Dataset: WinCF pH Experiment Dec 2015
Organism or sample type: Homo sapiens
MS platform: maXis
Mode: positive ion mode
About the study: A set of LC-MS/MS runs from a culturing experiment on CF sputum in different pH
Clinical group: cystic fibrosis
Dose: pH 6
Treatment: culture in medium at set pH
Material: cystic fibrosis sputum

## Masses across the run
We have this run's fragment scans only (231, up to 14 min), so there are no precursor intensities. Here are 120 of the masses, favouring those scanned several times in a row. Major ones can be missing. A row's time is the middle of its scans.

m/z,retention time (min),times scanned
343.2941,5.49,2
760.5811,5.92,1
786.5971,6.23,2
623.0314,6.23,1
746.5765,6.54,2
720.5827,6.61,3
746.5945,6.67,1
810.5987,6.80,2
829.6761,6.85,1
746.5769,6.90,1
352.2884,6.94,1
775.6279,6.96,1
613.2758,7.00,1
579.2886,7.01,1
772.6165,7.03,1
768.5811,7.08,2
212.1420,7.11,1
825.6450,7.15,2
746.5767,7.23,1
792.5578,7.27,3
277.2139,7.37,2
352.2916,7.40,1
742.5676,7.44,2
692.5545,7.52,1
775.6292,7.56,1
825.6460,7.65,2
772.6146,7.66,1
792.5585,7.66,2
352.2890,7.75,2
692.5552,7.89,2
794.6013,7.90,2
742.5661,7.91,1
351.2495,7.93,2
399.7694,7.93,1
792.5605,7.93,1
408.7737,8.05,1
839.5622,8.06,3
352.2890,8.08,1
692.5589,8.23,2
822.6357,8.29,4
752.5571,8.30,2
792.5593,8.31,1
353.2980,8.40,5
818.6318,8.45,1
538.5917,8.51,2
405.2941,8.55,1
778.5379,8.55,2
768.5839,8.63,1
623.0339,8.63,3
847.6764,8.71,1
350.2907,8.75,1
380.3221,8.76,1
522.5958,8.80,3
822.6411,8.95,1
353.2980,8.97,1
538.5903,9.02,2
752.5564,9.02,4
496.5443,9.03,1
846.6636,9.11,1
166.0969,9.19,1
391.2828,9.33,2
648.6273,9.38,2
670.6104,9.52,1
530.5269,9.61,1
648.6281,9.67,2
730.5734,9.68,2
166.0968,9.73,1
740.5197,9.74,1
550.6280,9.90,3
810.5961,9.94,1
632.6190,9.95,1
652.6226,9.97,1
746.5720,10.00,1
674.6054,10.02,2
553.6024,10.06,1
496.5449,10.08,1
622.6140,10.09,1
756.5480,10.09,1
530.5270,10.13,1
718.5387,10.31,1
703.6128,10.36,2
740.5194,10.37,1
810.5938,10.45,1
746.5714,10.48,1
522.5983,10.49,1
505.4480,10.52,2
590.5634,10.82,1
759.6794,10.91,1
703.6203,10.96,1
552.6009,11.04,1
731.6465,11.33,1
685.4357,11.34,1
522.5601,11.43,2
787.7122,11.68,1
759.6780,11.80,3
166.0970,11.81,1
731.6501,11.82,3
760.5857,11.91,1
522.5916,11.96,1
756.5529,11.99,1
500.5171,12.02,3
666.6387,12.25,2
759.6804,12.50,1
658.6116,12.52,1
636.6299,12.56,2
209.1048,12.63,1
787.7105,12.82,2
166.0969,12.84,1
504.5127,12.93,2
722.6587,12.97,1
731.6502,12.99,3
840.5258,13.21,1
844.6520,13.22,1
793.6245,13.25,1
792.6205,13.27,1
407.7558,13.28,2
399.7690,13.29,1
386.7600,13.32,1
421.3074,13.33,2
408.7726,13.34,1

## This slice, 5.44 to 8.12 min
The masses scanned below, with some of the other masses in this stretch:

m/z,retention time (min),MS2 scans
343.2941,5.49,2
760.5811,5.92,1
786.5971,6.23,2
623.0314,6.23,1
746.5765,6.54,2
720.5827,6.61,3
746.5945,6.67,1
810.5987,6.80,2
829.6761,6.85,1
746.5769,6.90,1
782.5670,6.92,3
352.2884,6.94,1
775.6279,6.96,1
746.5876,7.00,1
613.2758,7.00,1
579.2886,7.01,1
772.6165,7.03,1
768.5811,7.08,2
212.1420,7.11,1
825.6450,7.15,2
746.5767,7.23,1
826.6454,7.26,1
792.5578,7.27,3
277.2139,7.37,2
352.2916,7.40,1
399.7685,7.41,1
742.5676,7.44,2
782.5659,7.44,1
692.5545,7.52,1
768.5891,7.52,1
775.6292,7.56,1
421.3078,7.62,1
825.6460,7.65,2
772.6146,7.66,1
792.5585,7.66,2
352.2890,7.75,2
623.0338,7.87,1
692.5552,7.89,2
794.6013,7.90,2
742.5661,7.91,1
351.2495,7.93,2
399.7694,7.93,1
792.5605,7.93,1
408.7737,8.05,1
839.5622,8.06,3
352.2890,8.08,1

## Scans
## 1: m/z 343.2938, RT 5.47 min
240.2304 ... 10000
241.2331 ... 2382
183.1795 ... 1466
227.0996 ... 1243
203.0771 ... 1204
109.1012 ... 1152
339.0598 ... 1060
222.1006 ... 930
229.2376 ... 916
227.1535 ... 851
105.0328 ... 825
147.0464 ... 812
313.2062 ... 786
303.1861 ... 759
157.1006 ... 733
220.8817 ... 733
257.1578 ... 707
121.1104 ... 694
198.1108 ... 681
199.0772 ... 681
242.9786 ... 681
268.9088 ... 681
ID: Ion formula probably C19H39N2O3+. Confidence 0.90. Class: Carboxylic acids and derivatives.
Annotated peaks: 105.0328 C7H5O+; 109.1012 C8H13+; 157.1006 C12H13+; 240.2304 C15H30NO+

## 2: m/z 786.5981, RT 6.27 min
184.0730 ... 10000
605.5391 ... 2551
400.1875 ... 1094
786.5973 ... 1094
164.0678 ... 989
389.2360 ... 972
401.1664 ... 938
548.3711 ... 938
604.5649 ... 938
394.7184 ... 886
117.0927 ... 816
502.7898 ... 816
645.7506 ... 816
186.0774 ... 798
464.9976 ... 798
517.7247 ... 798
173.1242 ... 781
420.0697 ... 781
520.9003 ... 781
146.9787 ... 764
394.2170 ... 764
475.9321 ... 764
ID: Ion formula probably C44H85NO8P+. Confidence 0.74. Class: Glycerophospholipids.
Annotated peaks: 548.3711 C28H55NO7P+; 604.5649 C39H74NO3+; 786.5973 precursor

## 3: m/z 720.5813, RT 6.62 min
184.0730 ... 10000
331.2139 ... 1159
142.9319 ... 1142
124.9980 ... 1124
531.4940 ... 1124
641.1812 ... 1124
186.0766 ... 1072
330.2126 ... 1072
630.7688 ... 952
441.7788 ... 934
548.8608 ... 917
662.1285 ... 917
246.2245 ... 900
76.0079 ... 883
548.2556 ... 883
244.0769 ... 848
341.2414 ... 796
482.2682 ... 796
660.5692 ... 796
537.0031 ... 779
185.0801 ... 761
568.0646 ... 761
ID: C40H83NO7P+; most likely C40H82NO7P as [M+H]+. No structure assigned. Confidence 0.87. Class: Glycerophospholipids. This scan alone may not settle the call.
Annotated peaks: 185.0801 C9H13O4+; 341.2414 C16H38O5P+; 660.5692 C38H79NO5P+

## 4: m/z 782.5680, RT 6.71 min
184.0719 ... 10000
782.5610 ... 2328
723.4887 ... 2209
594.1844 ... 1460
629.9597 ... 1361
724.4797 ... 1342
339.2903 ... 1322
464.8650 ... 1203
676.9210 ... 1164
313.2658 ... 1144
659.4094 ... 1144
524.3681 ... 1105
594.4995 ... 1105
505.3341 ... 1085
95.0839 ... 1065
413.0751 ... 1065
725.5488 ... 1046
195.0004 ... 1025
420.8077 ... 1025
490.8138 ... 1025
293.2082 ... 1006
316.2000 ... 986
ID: A weak lead: PC 36:4, C44H80NO8P, [M+H]+. Confidence 0.57.
Annotated peaks: 293.2082 C18H29O3+; 524.3681 C26H55NO7P+; 594.4995 C36H69NO3P+; 723.4887 C41H72O8P+; 725.5488 C42H78O7P+; 782.5610 precursor

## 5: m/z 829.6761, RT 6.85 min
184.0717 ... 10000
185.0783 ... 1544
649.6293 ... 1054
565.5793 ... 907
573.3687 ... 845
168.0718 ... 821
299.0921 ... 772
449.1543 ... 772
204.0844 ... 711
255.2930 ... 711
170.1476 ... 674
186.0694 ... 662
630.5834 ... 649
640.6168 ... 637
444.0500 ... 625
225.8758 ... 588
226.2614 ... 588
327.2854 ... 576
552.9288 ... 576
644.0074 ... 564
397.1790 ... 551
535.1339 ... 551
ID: Ion formula probably C47H94N2O7P+. Confidence 0.57.
Annotated peaks: 649.6293 C46H81O+

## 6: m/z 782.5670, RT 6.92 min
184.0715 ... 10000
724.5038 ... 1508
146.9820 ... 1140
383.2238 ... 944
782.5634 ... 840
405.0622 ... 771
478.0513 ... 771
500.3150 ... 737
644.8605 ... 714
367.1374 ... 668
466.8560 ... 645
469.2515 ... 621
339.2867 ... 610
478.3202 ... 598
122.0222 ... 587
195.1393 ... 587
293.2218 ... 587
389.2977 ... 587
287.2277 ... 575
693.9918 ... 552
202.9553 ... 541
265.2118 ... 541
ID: Probably PC 36:4, C44H80NO8P, as [M+H]+. Confidence 0.74.
Annotated peaks: 122.0222 C6H4NO2+; 293.2218 C15H34O3P+; 339.2867 C21H39O3+; 500.3150 C26H47NO6P+; 724.5038 C41H73O8P+•; 782.5634 precursor

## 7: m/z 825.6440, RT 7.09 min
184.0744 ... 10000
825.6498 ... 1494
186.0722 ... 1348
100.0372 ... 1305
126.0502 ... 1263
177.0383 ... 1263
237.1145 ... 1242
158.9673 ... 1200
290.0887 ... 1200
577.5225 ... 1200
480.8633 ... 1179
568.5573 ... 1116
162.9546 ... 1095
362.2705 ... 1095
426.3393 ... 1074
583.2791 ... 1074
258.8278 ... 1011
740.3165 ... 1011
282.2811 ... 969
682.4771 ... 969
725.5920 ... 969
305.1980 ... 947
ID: Ion formula probably C47H90N2O7P+.
Annotated peaks: 158.9673 CH4O7P+; 682.4771 C38H69NO7P+; 725.5920 C42H82N2O5P+; 825.6498 precursor

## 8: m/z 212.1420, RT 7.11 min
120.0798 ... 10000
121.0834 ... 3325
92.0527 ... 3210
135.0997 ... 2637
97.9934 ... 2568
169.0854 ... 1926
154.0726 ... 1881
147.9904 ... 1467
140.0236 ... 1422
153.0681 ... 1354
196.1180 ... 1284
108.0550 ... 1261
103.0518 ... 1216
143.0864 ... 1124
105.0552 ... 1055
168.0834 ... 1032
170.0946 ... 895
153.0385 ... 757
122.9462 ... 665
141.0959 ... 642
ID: C15H18N+; most likely C15H17N as [M+H]+. No structure assigned. Much of the strong signal is not assigned to this ion.

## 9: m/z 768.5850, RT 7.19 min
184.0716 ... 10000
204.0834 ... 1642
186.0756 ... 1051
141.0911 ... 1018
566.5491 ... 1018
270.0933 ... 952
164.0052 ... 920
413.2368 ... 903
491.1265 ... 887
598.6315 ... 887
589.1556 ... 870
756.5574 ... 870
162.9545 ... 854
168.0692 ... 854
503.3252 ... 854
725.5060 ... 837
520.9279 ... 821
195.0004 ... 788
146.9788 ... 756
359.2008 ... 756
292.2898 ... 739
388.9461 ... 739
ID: Ion formula probably C44H83NO7P+. Confidence 0.74. Class: Glycerophospholipids.
Annotated peaks: 141.0911 C8H13O2+; 359.2008 C25H27O2+; 566.5491 C36H72NO3+

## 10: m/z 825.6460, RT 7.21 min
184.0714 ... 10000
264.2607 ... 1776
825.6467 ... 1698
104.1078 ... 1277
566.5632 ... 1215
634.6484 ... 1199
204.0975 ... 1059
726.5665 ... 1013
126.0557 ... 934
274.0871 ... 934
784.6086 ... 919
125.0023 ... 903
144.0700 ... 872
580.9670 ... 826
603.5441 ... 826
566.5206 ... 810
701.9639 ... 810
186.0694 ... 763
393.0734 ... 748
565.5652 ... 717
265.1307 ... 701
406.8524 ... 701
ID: Ion formula probably C47H90N2O7P+. Confidence 0.57.
Annotated peaks: 566.5632 C40H72N+; 634.6484 C42H84NO2+; 825.6467 precursor

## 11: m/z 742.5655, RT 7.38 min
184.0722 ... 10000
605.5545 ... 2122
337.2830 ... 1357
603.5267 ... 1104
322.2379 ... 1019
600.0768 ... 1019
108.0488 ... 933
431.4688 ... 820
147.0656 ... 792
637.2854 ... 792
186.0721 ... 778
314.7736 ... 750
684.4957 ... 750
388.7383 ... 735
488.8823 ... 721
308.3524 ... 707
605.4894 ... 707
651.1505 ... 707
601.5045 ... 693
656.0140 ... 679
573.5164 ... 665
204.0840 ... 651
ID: A weak lead: PC O-34:3, C42H80NO7P, [M+H]+. Confidence 0.64.
Annotated peaks: 147.0656 C6H11O4+; 322.2379 C19H32NO3+; 337.2830 C18H42O3P+; 684.4957 C38H71NO7P+

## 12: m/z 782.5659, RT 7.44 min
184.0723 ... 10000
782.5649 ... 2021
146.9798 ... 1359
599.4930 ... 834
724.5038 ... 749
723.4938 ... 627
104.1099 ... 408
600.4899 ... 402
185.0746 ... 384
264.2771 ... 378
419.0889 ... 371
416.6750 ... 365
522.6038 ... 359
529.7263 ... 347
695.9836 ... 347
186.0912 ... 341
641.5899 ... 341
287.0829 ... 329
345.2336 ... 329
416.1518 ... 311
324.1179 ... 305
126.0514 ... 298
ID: C44H81NO8P+; most likely C44H80NO8P as [M+H]+. No structure assigned. Confidence 0.73. Class: Glycerophospholipids.
Annotated peaks: 723.4938 C41H72O8P+; 782.5649 precursor

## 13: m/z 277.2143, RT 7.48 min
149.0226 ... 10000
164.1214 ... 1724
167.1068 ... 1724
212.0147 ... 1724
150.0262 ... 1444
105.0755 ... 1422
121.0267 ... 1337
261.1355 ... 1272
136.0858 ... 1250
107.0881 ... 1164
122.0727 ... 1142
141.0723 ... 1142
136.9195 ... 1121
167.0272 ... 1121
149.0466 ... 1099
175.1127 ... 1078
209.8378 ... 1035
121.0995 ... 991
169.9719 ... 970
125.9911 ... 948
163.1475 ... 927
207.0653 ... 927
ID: Ion formula probably C18H29O2+. Much of the strong signal is not assigned to this ion.

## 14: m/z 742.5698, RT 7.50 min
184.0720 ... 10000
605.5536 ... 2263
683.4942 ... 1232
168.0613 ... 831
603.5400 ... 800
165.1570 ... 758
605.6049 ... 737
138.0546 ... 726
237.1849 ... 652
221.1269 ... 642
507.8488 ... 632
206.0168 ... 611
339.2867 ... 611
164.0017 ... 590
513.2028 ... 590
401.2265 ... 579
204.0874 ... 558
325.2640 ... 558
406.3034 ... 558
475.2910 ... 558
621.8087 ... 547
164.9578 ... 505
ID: Probably PC O-34:3, C42H80NO7P, as [M+H]+. Confidence 0.74.
Annotated peaks: 138.0546 C7H8NO2+; 164.9578 C3H2O6P+; 237.1849 C15H25O2+; 339.2867 C21H39O3+; 683.4942 C39H72O7P+

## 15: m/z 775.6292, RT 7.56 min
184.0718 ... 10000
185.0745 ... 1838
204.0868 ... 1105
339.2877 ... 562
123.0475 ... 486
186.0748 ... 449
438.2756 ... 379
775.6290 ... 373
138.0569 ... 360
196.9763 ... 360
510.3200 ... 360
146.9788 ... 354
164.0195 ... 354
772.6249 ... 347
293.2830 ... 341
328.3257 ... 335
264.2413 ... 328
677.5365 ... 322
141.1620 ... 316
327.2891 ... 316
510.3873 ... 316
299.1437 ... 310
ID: C43H88N2O7P+; most likely C43H87N2O7P as [M+H]+. No structure assigned. Confidence 0.79. Class: Glycerophospholipids.
Annotated peaks: 339.2877 C21H39O3+; 775.6290 precursor

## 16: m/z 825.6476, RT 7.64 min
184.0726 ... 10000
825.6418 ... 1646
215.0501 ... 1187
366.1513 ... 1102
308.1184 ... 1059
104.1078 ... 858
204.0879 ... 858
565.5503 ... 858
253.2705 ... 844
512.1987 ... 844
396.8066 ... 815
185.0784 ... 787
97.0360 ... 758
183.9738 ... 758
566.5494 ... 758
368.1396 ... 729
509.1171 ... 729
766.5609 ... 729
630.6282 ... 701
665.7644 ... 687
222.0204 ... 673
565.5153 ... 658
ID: Ion formula probably C47H90N2O7P+.
Annotated peaks: 565.5153 C36H69O4+; 565.5503 C37H73O3+; 566.5494 C36H72NO3+; 825.6418 precursor

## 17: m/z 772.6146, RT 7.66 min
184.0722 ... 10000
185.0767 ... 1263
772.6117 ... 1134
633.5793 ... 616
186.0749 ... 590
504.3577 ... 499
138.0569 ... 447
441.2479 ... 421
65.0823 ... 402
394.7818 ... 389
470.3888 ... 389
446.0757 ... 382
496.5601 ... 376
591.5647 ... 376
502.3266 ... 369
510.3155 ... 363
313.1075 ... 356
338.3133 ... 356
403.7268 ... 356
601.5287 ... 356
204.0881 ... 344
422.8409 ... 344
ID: C44H87NO7P+; most likely C44H86NO7P as [M+H]+. No structure assigned. Confidence 0.98. Class: Glycerophospholipids.
Annotated peaks: 633.5793 C41H77O4+; 772.6117 precursor

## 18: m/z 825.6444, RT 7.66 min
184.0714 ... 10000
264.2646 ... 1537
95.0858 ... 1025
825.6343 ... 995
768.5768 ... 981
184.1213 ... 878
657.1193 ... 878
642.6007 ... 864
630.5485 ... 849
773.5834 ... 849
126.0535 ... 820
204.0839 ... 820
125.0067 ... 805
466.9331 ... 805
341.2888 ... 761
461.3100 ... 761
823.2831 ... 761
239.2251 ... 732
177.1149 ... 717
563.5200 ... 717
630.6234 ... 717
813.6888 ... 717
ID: Ion formula probably C47H90N2O7P+.
Annotated peaks: 95.0858 C7H11+; 126.0535 C6H8NO2+; 461.3100 C23H46N2O5P+

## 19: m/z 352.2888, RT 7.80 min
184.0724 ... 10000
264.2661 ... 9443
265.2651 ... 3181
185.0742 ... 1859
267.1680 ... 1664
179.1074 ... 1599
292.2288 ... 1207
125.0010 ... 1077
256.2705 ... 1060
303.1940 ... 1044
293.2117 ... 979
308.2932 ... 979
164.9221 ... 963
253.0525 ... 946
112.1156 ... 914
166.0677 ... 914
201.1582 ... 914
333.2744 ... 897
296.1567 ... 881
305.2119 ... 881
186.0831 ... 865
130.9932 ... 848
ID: Unassigned.

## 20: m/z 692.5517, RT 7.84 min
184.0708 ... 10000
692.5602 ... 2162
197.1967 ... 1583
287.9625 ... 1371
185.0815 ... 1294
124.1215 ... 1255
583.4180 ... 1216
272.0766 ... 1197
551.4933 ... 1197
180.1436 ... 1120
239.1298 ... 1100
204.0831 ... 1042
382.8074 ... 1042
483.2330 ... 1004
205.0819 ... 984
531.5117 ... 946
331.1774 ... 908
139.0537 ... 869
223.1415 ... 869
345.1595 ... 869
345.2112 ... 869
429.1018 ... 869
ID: Ion formula probably C38H79NO7P+.

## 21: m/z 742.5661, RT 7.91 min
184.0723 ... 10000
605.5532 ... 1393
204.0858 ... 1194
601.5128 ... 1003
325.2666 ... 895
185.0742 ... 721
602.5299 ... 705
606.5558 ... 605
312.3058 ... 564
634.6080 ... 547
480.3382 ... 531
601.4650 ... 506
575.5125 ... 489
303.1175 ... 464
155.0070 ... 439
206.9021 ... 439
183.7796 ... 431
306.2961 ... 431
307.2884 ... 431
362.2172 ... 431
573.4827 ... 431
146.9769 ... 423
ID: Probably PC O-34:3, C42H80NO7P, as [M+H]+. Confidence 0.74.
Annotated peaks: 573.4827 C37H65O4+; 634.6080 C41H80NO3+

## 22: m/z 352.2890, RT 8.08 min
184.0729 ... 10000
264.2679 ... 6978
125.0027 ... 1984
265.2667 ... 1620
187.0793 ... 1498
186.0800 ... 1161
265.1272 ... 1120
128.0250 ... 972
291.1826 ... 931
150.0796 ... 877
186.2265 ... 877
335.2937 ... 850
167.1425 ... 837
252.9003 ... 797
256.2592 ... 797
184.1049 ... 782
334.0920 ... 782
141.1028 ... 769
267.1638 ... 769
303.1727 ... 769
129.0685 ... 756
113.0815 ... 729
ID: Fragments with one fitting formula: 141.1028 C7H13N2O+.

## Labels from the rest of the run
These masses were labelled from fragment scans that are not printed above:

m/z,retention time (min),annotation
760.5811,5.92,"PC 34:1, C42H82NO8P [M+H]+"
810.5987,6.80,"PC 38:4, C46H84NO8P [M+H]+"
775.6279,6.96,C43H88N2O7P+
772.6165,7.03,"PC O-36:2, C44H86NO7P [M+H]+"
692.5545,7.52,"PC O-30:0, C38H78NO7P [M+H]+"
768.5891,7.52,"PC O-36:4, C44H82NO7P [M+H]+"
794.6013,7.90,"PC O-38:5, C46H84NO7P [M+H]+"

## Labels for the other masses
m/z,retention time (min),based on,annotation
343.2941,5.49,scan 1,tentatively C19H39N2O3+
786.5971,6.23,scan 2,tentatively C44H85NO8P+
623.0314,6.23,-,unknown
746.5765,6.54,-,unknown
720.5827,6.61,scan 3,probably C40H82NO7P [M+H]+
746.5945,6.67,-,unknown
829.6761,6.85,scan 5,tentatively C47H94N2O7P+
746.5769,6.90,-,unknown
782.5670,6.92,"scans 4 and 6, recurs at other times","likely PC 36:4, C44H80NO8P [M+H]+ (perhaps background, or a peak's tail)"
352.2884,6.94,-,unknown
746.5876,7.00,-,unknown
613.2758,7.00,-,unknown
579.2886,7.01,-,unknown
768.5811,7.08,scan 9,tentatively C44H83NO7P+
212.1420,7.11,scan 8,probably C15H17N [M+H]+ (the spectrum may be mixed)
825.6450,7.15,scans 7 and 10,tentatively C47H90N2O7P+
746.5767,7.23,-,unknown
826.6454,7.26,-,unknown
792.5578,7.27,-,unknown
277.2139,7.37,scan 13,tentatively C18H29O2+ (the spectrum may be mixed)
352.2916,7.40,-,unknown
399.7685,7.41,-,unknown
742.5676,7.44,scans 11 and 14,"likely PC O-34:3, C42H80NO7P [M+H]+"
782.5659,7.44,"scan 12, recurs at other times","probably C44H80NO8P [M+H]+ (perhaps background, or a peak's tail)"
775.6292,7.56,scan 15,probably C43H87N2O7P [M+H]+
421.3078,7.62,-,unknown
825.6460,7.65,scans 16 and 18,tentatively C47H90N2O7P+
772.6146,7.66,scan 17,probably C44H86NO7P [M+H]+
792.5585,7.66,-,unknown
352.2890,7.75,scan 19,unknown
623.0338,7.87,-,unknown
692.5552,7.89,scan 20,tentatively C38H79NO7P+
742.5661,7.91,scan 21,"likely PC O-34:3, C42H80NO7P [M+H]+"
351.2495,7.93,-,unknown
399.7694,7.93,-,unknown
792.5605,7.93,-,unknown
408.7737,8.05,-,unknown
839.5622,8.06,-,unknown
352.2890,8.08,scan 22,unknown